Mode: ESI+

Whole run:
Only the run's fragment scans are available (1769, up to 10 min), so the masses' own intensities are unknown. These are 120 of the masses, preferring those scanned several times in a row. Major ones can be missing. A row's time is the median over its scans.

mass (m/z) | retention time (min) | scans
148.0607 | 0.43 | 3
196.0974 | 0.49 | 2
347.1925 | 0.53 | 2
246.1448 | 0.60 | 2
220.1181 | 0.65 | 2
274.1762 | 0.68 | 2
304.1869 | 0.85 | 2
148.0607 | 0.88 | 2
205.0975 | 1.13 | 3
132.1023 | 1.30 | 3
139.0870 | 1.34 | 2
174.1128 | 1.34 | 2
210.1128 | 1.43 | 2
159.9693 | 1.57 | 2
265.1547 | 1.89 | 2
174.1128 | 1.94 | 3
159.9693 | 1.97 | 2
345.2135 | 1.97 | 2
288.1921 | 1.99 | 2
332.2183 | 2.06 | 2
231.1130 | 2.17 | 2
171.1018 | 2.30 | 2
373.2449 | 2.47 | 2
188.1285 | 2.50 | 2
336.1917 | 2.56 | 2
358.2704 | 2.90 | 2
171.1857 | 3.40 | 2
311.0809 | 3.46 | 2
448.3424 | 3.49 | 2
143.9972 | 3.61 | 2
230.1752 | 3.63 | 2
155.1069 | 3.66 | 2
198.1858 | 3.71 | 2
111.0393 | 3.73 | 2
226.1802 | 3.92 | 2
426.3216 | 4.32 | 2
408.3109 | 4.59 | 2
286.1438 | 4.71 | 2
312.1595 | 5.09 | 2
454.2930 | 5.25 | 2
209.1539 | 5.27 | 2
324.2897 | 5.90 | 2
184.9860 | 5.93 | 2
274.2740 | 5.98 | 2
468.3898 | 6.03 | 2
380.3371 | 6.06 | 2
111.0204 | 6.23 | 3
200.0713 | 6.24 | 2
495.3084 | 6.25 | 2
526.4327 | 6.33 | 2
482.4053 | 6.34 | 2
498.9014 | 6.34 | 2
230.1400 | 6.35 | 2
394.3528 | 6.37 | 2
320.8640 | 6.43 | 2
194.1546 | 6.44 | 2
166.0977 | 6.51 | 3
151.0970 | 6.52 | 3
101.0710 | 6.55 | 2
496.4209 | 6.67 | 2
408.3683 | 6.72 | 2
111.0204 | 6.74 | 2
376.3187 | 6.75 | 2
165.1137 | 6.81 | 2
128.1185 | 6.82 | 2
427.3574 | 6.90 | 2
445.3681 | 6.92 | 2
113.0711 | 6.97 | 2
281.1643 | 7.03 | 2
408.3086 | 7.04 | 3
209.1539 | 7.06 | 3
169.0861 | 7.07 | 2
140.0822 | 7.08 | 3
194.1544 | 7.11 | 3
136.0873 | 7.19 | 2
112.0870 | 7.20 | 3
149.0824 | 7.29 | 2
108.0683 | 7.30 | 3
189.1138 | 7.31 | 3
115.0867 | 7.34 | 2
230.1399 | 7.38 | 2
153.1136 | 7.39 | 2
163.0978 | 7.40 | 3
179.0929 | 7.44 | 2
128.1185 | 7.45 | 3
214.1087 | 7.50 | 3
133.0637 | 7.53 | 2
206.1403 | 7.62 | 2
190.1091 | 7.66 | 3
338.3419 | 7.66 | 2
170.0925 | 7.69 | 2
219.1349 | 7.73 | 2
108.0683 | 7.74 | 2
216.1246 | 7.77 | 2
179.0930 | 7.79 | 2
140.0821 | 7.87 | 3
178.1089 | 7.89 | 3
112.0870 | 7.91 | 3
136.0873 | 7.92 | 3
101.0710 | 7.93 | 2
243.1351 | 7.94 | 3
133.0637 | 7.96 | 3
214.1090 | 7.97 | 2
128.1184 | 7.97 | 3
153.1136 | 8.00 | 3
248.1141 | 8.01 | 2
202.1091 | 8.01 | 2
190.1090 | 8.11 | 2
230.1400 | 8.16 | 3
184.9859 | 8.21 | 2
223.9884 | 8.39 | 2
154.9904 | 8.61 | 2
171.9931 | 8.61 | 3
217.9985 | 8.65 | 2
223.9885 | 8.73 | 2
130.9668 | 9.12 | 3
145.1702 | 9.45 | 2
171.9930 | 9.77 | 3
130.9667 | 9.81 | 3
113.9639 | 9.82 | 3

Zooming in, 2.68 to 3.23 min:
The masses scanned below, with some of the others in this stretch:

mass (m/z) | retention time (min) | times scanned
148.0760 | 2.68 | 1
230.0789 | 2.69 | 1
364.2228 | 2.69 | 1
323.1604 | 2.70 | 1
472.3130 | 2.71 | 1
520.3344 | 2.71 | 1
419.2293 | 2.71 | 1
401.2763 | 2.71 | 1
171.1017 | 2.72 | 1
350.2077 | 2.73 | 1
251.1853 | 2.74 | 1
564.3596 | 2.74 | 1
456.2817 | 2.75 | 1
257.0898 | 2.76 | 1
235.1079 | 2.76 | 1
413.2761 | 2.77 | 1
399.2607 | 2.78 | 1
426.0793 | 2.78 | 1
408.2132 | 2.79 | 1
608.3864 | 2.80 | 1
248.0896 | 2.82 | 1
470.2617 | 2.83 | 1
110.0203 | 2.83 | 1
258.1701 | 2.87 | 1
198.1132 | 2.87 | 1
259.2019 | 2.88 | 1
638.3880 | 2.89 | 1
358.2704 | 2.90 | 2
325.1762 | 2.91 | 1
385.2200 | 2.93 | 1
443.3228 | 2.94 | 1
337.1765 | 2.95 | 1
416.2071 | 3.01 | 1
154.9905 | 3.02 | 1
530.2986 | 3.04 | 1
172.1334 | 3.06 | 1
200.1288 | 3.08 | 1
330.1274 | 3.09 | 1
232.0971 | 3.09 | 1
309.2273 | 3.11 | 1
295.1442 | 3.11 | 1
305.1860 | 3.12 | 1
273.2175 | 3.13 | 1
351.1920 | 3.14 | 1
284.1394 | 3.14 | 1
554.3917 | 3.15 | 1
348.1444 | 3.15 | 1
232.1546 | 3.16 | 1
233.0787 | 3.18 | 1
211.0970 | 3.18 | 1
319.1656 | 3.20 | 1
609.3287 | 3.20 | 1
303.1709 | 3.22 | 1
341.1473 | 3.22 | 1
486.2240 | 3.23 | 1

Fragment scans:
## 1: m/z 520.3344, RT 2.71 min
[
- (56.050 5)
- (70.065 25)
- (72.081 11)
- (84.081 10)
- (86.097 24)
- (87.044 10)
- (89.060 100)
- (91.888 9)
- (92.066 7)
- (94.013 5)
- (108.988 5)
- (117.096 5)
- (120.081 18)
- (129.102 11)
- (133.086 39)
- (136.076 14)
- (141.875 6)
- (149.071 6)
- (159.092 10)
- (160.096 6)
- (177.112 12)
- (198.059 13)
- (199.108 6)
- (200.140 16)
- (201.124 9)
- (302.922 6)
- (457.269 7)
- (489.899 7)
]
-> Best ion formula, uncertain: C22H50NO12+. Confidence 0.81. Class: Organooxygen compounds.
Peak assignments:
  177.112 = C8H17O4+
  160.096 = C7H14NO3+
  133.086 = C6H13O3+
  89.060 = C4H9O2+
  87.044 = C4H7O2+

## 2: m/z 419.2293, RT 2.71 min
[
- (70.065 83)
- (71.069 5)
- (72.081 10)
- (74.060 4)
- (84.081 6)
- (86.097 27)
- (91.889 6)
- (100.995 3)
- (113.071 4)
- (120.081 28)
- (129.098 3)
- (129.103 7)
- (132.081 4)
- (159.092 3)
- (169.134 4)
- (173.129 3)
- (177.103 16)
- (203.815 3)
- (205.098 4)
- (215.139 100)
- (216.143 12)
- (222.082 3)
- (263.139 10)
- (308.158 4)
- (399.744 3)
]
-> Likely formula C21H30N4O5 ([M+H]+, ion C21H31N4O5+). Confidence 0.96. Class: Polypeptides.
Possible structures for C21H30N4O5 [M+H]+ (probability):
  CC(C)C(NC(=O)C1CCCN1C(=O)C(Cc1ccccc1)NC(=O)CN)C(=O)O (in silico), p=0.22
  something else, p=0.78
Peak assignments:
  263.139 = C14H19N2O3+ (loss of C7H12N2O2)
  215.139 = C10H19N2O3+
  177.103 = C10H13N2O+
  169.134 = C9H17N2O+
  132.081 = C9H10N+
  129.103 = C6H13N2O+
  120.081 = C8H10N+
  86.097 = C5H12N+
  84.081 = C5H10N+
  72.081 = C4H10N+
  70.065 = C4H8N+

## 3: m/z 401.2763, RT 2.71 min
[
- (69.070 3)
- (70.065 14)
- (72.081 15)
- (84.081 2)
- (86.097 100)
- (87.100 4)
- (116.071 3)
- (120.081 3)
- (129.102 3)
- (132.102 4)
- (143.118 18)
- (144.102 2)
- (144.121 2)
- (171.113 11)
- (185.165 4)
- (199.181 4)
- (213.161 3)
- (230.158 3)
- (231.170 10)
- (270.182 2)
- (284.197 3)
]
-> Likely formula C19H36N4O5 ([M+H]+, ion C19H37N4O5+). Confidence 0.97.
Peak assignments:
  231.170 = C11H23N2O3+ (loss of C8H14N2O2)
  171.113 = C8H15N2O2+
  143.118 = C7H15N2O+
  132.102 = C6H14NO2+
  86.097 = C5H12N+
  72.081 = C4H10N+
  70.065 = C4H8N+

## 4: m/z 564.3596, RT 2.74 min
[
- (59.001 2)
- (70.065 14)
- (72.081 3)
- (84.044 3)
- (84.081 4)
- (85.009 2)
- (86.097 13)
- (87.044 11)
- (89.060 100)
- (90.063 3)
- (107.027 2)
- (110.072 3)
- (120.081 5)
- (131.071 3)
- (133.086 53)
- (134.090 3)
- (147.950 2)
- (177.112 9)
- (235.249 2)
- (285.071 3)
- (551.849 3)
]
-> The ion is C24H54NO13+. Confidence 1.00. Class: Organooxygen compounds.
Peak assignments:
  177.112 = C8H17O4+
  133.086 = C6H13O3+
  89.060 = C4H9O2+
  87.044 = C4H7O2+

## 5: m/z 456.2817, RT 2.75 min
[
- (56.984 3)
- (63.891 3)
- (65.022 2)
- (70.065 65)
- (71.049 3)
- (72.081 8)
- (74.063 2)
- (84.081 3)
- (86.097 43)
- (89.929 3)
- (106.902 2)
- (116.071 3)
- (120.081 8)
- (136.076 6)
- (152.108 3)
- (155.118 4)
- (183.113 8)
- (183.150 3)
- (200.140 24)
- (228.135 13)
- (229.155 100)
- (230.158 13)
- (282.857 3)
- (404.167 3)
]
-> The ion is C21H38N5O6+. Confidence 0.99. Class: Polypeptides.
Peak assignments:
  229.155 = C11H21N2O3+
  228.135 = C10H18N3O3+
  200.140 = C9H18N3O2+
  183.113 = C9H15N2O2+
  136.076 = C8H10NO+
  120.081 = C8H10N+
  86.097 = C5H12N+
  72.081 = C4H10N+
  70.065 = C4H8N+

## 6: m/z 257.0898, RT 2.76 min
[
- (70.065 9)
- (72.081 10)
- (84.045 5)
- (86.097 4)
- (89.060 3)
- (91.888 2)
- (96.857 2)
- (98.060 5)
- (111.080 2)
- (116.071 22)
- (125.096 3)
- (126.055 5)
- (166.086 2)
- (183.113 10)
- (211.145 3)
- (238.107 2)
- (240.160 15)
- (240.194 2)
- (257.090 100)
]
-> The ion is C12H14N2NaO3+. Another ion of the same compound would help confirm this. Confidence 0.92.
Peak assignments:
  257.090 = precursor
  166.086 = C9H12NO2+ (loss of C3H2NNaO)
  126.055 = C6H8NO2+ (loss of C6H6NNaO)
  125.096 = C8H13O+ (loss of C4HN2NaO2)
  116.071 = C5H10NO2+ (loss of C7H4NNaO)
  111.080 = C7H11O+ (loss of C5H3N2NaO2)
  98.060 = C5H8NO+ (loss of C7H6NNaO2)
  84.045 = C4H6NO+ (loss of C8H8NNaO2)
  72.081 = C4H10N+ (loss of C8H4NNaO3)
  70.065 = C4H8N+ (loss of C8H6NNaO3)

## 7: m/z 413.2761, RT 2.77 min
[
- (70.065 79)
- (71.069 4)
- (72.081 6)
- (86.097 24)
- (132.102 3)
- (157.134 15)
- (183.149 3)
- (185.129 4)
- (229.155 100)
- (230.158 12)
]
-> Likely formula C20H36N4O5 ([M+H]+, ion C20H37N4O5+). Confidence 0.98. Class: Polypeptides.
Peak assignments:
  229.155 = C11H21N2O3+ (loss of C9H16N2O2)
  185.129 = C9H17N2O2+
  157.134 = C8H17N2O+
  86.097 = C5H12N+
  72.081 = C4H10N+
  70.065 = C4H8N+

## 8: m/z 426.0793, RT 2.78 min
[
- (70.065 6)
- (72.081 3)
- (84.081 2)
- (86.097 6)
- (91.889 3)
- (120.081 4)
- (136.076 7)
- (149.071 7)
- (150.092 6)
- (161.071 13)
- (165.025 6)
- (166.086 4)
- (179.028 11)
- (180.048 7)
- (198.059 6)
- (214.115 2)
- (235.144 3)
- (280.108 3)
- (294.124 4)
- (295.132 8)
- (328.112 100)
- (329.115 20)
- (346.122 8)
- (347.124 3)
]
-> Likely formula C17H19N3O6S2 ([M+H]+, ion C17H20N3O6S2+). Confidence 0.93. Class: Benzimidazoles.
Peak assignments:
  346.122 = C17H20N3O3S+ (loss of SO3)
  328.112 = C17H18N3O2S+ (loss of H2O4S)
  198.059 = C9H12NO2S+
  180.048 = C9H10NOS+
  179.028 = C8H7N2OS+
  161.071 = C9H9N2O+
  150.092 = C9H12NO+
  149.071 = C8H9N2O+
  136.076 = C8H10NO+
  120.081 = C8H10N+
  86.097 = C5H12N+
  70.065 = C4H8N+

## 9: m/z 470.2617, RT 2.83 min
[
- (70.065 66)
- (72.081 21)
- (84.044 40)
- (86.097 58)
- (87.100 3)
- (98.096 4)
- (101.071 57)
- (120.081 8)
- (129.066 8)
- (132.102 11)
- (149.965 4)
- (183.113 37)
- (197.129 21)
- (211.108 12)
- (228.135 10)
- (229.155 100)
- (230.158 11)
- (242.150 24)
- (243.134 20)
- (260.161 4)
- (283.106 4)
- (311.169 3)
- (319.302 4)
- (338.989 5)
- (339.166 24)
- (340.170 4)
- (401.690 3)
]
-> Best ion formula, uncertain: C21H36N5O7+. Confidence 0.56.
Peak assignments:
  339.166 = C15H23N4O5+ (loss of C6H13NO2)
  260.161 = C11H22N3O4+
  243.134 = C11H19N2O4+
  242.150 = C11H20N3O3+
  229.155 = C11H21N2O3+
  228.135 = C10H18N3O3+
  211.108 = C10H15N2O3+
  197.129 = C10H17N2O2+
  183.113 = C9H15N2O2+
  132.102 = C6H14NO2+
  129.066 = C5H9N2O2+
  120.081 = C8H10N+
  101.071 = C4H9N2O+
  86.097 = C5H12N+
  84.044 = C4H6NO+
  72.081 = C4H10N+
  70.065 = C4H8N+

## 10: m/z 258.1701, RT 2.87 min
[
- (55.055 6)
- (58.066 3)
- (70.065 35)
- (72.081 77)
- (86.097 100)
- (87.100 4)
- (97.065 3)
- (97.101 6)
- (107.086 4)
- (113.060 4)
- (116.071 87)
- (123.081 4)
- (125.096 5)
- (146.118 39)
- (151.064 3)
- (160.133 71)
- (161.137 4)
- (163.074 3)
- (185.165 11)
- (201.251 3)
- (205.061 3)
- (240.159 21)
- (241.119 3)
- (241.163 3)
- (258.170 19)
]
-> The ion is C13H24NO4+. Confidence 0.99. Class: Carboxylic acids and derivatives.
Peak assignments:
  258.170 = precursor
  240.159 = C13H22NO3+ (loss of H2O)
  160.133 = C8H18NO2+ (loss of C5H6O2)
  146.118 = C7H16NO2+ (loss of C6H8O2)
  125.096 = C8H13O+ (loss of C5H11NO3)
  116.071 = C5H10NO2+ (loss of C8H14O2)
  97.101 = C7H13+ (loss of C6H11NO4)
  86.097 = C5H12N+ (loss of C8H12O4)
  72.081 = C4H10N+ (loss of C9H14O4)
  70.065 = C4H8N+ (loss of C9H16O4)
  55.055 = C4H7+

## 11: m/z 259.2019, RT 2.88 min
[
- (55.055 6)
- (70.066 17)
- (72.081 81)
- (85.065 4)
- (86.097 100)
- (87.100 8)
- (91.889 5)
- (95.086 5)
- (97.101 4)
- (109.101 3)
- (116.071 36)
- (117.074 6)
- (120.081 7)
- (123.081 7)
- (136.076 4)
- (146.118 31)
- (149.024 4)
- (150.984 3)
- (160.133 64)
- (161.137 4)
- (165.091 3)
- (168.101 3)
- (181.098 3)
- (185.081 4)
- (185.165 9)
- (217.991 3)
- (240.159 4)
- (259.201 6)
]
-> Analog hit: H-Leu-Ile-OH | CCC(C)C(NC(=O)C(N)CC(C)C)C(=O)O | [M+H]+ | delta +14.0157 | +CH2. So [M+H]+ of C13H26N2O3. The link is tentative.
Peak assignments:
  259.201 = precursor
  185.165 = C10H21N2O+ (loss of C3H6O2)
  160.133 = C8H18NO2+ (loss of C5H9NO)
  146.118 = C7H16NO2+ (loss of C6H11NO)
  120.081 = C8H10N+
  116.071 = C5H10NO2+ (loss of C8H17NO)
  86.097 = C5H12N+ (loss of C8H15NO3)
  72.081 = C4H10N+ (loss of C9H17NO3)
  70.066 = C4H8N+ (loss of C9H19NO3)
  55.055 = C4H7+

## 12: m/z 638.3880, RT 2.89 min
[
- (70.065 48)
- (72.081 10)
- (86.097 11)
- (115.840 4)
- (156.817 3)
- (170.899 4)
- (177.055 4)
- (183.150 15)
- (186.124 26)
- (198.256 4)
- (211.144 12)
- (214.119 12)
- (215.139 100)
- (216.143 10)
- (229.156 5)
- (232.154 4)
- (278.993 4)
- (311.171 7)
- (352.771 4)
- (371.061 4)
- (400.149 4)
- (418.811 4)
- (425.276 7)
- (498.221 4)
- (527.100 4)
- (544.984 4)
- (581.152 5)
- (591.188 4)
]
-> Likely formula C30H51N7O8 ([M+H]+, ion C30H52N7O8+). Confidence 0.86. Class: Polypeptides.
Peak assignments:
  425.276 = C21H37N4O5+
  229.156 = C11H21N2O3+
  215.139 = C10H19N2O3+
  214.119 = C9H16N3O3+
  211.144 = C11H19N2O2+
  186.124 = C8H16N3O2+
  183.150 = C10H19N2O+
  86.097 = C5H12N+
  72.081 = C4H10N+
  70.065 = C4H8N+

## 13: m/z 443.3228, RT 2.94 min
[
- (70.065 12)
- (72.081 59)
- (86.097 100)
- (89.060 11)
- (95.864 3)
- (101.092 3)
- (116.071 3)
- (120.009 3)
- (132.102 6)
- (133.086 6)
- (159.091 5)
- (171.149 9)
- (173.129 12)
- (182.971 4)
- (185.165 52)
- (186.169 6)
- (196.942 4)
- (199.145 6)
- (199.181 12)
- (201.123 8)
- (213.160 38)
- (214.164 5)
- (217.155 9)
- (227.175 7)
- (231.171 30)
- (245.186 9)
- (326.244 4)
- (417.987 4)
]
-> Likely formula C22H42N4O5 ([M+H]+, ion C22H43N4O5+). Confidence 0.97. Class: Polypeptides.
Peak assignments:
  245.186 = C12H25N2O3+ (loss of C10H18N2O2)
  231.171 = C11H23N2O3+
  227.175 = C12H23N2O2+
  217.155 = C10H21N2O3+
  213.160 = C11H21N2O2+
  201.123 = C9H17N2O3+
  199.181 = C11H23N2O+
  199.145 = C10H19N2O2+
  185.165 = C10H21N2O+
  173.129 = C8H17N2O2+
  171.149 = C9H19N2O+
  159.091 = C10H11N2+
  132.102 = C6H14NO2+
  86.097 = C5H12N+
  72.081 = C4H10N+
  70.065 = C4H8N+

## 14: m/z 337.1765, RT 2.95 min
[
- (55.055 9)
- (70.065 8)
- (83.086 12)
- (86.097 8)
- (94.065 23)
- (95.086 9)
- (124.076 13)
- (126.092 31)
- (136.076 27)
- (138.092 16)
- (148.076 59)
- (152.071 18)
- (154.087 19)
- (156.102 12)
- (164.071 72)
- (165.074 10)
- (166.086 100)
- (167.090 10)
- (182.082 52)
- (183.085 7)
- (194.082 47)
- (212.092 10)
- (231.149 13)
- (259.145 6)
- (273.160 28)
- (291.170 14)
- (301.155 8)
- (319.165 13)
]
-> Likely formula C17H24N2O5 ([M+H]+, ion C17H25N2O5+). Confidence 0.80.
Peak assignments:
  319.165 = C17H23N2O4+ (loss of H2O)
  301.155 = C17H21N2O3+ (loss of 2 H2O)
  291.170 = C16H23N2O3+ (loss of CH2O2)
  273.160 = C16H21N2O2+ (loss of CH2O2 + H2O)
  259.145 = C15H19N2O2+ (loss of C2H6O3)
  231.149 = C14H19N2O+ (loss of C3H6O4)
  212.092 = C10H14NO4+ (loss of C7H11NO)
  194.082 = C10H12NO3+ (loss of C7H13NO2)
  182.082 = C9H12NO3+ (loss of C8H13NO2)
  166.086 = C9H12NO2+ (loss of C8H13NO3)
  164.071 = C9H10NO2+ (loss of C8H15NO3)
  156.102 = C8H14NO2+ (loss of C9H11NO3)
  154.087 = C8H12NO2+ (loss of C9H13NO3)
  152.071 = C8H10NO2+ (loss of C9H15NO3)
  148.076 = C9H10NO+ (loss of C8H15NO4)
  138.092 = C8H12NO+ (loss of C9H13NO4)
  136.076 = C8H10NO+
  126.092 = C7H12NO+
  124.076 = C7H10NO+
  95.086 = C7H11+
  94.065 = C6H8N+
  86.097 = C5H12N+
  83.086 = C6H11+
  70.065 = C4H8N+
  55.055 = C4H7+

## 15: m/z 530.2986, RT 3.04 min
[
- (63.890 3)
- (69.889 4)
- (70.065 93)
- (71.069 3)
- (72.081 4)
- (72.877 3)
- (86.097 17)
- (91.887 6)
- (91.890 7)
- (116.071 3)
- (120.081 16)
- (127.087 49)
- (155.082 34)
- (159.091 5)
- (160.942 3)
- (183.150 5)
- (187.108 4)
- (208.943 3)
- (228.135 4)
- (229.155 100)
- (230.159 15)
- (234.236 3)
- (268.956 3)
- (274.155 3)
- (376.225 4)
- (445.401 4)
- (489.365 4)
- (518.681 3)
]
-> Likely formula C27H39N5O6 ([M+H]+, ion C27H40N5O6+). Confidence 0.96. Class: Polypeptides.
Possible structures for C27H39N5O6 [M+H]+ (probability):
  CCC(C)C(NC(=O)C1CCCN1C(=O)C(Cc1ccccc1)NC(=O)C1CCCN1C(=O)CN)C(=O)O, p=0.49
  CC(C)CC(NC(=O)C1CCCN1C(=O)C(Cc1ccccc1)NC(=O)C1CCCN1C(=O)CN)C(=O)O, p=0.21
  something else, p=0.30
Peak assignments:
  229.155 = C11H21N2O3+
  187.108 = C8H15N2O3+
  183.150 = C10H19N2O+
  159.091 = C10H11N2+
  155.082 = C7H11N2O2+
  127.087 = C6H11N2O+
  120.081 = C8H10N+
  86.097 = C5H12N+
  70.065 = C4H8N+

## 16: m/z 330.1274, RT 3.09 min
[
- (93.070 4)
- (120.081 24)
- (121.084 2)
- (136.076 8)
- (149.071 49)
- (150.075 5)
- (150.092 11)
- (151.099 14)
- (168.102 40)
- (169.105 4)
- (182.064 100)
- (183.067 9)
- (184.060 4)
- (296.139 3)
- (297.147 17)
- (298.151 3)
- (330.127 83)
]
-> C17H19N3O2S, seen as [M+H]+. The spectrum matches Ufiprazole, c1(OC)ccc2nc(SCc3ncc(C)c(OC)c3C)[nH]c2c1 (MSI level 2).
Peak assignments:
  330.127 = precursor
  297.147 = C17H19N3O2+•
  182.064 = C9H12NOS+ from *SCc1ncc(C)c(OC)c1C
  168.102 = C9H14NO2+ (loss of C8H6N2S)
  151.099 = C9H13NO+•
  150.092 = C9H12NO+ from *Cc1ncc(C)c(OC)c1C
  149.071 = C8H9N2O+ from *c1nc2ccc(OC)cc2[nH]1
  136.076 = C8H10NO+ from *c1ncc(C)c(OC)c1C
  120.081 = C8H10N+

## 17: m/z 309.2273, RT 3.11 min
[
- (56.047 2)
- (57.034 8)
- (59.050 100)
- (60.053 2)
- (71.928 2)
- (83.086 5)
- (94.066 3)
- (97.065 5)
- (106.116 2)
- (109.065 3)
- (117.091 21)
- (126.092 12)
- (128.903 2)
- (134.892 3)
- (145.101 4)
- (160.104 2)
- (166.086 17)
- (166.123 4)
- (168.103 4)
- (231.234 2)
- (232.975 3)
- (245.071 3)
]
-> Likely formula C15H32O6 ([M+H]+, ion C15H33O6+). Confidence 0.96. Class: Organooxygen compounds.
Peak assignments:
  117.091 = C6H13O2+ (loss of C9H20O4)
  97.065 = C6H9O+
  83.086 = C6H11+
  59.050 = C3H7O+
  57.034 = C3H5O+

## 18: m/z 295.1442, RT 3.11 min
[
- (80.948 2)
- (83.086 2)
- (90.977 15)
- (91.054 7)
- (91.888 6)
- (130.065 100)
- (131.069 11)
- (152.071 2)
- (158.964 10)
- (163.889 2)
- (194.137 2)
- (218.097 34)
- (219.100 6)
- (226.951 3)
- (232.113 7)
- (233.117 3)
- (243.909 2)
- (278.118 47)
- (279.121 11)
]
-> Best ion formula, uncertain: C18H19N2O2+. Confidence 0.73.
Peak assignments:
  278.118 = C18H16NO2+ (loss of NH3)
  232.113 = C17H14N+ (loss of CH5NO2)
  218.097 = C16H12N+ (loss of C2H7NO2)
  130.065 = C9H8N+ (loss of C9H11NO2)
  91.054 = C7H7+

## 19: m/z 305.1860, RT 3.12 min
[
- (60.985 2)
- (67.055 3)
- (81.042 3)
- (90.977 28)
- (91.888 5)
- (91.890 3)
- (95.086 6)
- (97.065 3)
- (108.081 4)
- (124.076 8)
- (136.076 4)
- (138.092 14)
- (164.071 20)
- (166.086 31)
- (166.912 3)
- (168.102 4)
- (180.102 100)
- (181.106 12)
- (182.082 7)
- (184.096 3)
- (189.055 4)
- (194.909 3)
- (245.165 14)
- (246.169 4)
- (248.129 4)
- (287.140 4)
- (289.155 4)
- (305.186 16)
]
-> The ion is C17H25N2O3+. Confidence 0.98.
Peak assignments:
  305.186 = precursor
  289.155 = C16H21N2O3+ (loss of CH4)
  245.165 = C15H21N2O+ (loss of C2H4O2)
  189.055 = C11H9O3+ (loss of C6H16N2)
  182.082 = C9H12NO3+ (loss of C8H13N)
  180.102 = C10H14NO2+ (loss of C7H11NO)
  168.102 = C9H14NO2+ (loss of C8H11NO)
  166.086 = C9H12NO2+ (loss of C8H13NO)
  164.071 = C9H10NO2+ (loss of C8H15NO)
  138.092 = C8H12NO+ (loss of C9H13NO2)
  136.076 = C8H10NO+ (loss of C9H15NO2)
  124.076 = C7H10NO+ (loss of C10H15NO2)
  108.081 = C7H10N+ (loss of C10H15NO3)
  95.086 = C7H11+

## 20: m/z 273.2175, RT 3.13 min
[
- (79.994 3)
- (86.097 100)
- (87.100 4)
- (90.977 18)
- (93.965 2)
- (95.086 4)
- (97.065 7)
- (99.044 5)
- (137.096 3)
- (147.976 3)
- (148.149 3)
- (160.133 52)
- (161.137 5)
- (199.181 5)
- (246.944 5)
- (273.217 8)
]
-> Likely formula C14H28N2O3 ([M+H]+, ion C14H29N2O3+). Confidence 0.95. Class: Carboxylic acids and derivatives.
Peak assignments:
  273.217 = precursor
  199.181 = C11H23N2O+ (loss of C3H6O2)
  160.133 = C8H18NO2+ (loss of C6H11NO)
  99.044 = C5H7O2+ (loss of C9H22N2O)
  97.065 = C6H9O+ (loss of C8H20N2O2)
  86.097 = C5H12N+ (loss of C9H17NO3)

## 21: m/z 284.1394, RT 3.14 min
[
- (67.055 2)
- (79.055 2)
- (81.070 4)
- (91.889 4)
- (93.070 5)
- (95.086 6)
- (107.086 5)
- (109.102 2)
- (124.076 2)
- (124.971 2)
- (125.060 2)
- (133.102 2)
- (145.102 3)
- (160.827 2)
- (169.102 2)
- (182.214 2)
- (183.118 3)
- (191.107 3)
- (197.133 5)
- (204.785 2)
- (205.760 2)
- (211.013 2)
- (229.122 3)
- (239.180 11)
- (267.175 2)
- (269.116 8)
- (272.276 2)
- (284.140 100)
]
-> Small ions: 169.102 C13H13+, 145.102 C11H13+, 133.102 C10H13+, 125.060 C7H9O2+, 124.076 C7H10NO+, 109.102 C8H13+, 107.086 C8H11+, 95.086 C7H11+, 93.070 C7H9+, 81.070 C6H9+, 79.055 C6H7+, 67.055 C5H7+.

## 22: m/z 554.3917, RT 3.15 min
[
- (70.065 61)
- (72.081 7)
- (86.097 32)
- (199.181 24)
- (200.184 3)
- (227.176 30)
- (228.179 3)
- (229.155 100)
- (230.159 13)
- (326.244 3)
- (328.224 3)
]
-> Likely formula C28H51N5O6 ([M+H]+, ion C28H52N5O6+). Confidence 0.96. Class: Polypeptides.
Peak assignments:
  229.155 = C11H21N2O3+
  227.176 = C12H23N2O2+
  199.181 = C11H23N2O+
  86.097 = C5H12N+
  72.081 = C4H10N+
  70.065 = C4H8N+

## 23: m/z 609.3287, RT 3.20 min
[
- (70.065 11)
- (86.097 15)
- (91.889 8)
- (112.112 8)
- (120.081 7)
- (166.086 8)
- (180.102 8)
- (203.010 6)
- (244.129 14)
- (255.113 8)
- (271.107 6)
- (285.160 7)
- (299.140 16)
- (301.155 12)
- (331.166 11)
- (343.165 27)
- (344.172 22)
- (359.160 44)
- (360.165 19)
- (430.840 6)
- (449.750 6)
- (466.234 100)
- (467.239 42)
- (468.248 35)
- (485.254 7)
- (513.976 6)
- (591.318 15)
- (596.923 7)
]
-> Likely formula C33H44N4O7 ([M+H]+, ion C33H45N4O7+). Confidence 0.94. Class: Tetrapyrroles and derivatives.
Peak assignments:
  591.318 = C33H43N4O6+ (loss of H2O)
  485.254 = C28H37O7+ (loss of C5H8N4)
  466.234 = C26H32N3O5+ (loss of C7H13NO2)
  359.160 = C19H23N2O5+
  343.165 = C19H23N2O4+
  331.166 = C18H23N2O4+
  301.155 = C17H21N2O3+
  299.140 = C17H19N2O3+
  285.160 = C17H21N2O2+
  255.113 = C15H15N2O2+
  244.129 = C10H18N3O4+
  180.102 = C10H14NO2+
  166.086 = C9H12NO2+
  120.081 = C8H10N+
  112.112 = C7H14N+
  86.097 = C5H12N+
  70.065 = C4H8N+

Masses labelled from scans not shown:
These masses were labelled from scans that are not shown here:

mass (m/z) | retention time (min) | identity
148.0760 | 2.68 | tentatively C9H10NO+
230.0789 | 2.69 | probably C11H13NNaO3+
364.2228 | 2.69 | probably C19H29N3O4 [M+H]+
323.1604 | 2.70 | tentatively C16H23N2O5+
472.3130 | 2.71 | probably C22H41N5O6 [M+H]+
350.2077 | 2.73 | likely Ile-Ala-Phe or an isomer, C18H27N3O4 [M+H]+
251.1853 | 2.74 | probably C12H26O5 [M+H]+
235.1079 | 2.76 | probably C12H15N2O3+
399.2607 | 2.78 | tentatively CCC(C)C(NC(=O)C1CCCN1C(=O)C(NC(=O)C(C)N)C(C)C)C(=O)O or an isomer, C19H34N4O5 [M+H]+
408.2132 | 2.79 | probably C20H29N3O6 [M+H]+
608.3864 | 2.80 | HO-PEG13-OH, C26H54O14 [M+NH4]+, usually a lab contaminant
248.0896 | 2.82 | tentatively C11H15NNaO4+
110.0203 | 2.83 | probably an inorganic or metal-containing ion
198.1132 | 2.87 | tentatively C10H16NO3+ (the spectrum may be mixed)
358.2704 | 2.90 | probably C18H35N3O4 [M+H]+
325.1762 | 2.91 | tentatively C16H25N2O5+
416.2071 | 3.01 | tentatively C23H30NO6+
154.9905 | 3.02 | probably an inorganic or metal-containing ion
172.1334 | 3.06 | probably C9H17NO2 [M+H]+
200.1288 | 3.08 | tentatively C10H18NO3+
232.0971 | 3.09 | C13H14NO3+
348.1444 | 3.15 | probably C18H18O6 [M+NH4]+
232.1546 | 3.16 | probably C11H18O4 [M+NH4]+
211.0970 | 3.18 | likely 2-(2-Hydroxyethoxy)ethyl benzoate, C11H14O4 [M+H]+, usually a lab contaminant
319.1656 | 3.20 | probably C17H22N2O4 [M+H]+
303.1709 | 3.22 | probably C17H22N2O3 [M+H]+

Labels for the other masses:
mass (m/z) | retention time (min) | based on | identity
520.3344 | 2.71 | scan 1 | tentatively C22H50NO12+
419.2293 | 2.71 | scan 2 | probably C21H30N4O5 [M+H]+
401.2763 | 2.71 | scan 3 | probably C19H36N4O5 [M+H]+
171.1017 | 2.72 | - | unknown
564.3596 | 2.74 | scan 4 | C24H54NO13+
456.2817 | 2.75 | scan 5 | C21H38N5O6+
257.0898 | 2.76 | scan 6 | probably C12H14N2NaO3+
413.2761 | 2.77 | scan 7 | probably C20H36N4O5 [M+H]+
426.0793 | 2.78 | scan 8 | probably C17H19N3O6S2 [M+H]+
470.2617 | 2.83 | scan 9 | tentatively C21H36N5O7+
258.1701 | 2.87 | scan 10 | C13H24NO4+
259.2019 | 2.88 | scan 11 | probably C13H26N2O3 [M+H]+
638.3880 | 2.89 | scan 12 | probably C30H51N7O8 [M+H]+
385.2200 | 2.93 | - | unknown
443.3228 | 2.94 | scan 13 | probably C22H42N4O5 [M+H]+
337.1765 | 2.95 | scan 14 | probably C17H24N2O5 [M+H]+
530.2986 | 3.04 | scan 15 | probably C27H39N5O6 [M+H]+
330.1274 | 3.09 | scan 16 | putatively Ufiprazole, C17H19N3O2S [M+H]+
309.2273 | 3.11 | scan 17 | probably C15H32O6 [M+H]+
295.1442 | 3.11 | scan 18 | tentatively C18H19N2O2+
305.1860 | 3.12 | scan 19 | C17H25N2O3+
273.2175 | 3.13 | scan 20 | probably C14H28N2O3 [M+H]+
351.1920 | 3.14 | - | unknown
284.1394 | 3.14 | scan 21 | unknown
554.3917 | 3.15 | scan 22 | probably C28H51N5O6 [M+H]+
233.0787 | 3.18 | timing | probably [M+Na]+ of the molecule that gives 211.0970 (likely 2-(2-Hydroxyethoxy)ethyl benzoate), usually a lab contaminant
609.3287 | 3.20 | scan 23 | probably C33H44N4O7 [M+H]+
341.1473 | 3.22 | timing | probably [M+Na]+ of the molecule that gives 319.1656 (C17H22N2O4)
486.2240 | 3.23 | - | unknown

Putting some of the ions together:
- At 3.18 min, 2 masses probably come from one molecule, likely 2-(2-Hydroxyethoxy)ethyl benzoate (C11H14O4), usually a lab contaminant: 211.0970 [M+H]+ and 233.0787 [M+Na]+.
- At 3.20 min, 2 masses probably come from one molecule, C17H22N2O4: 319.1656 [M+H]+ and 341.1473 [M+Na]+.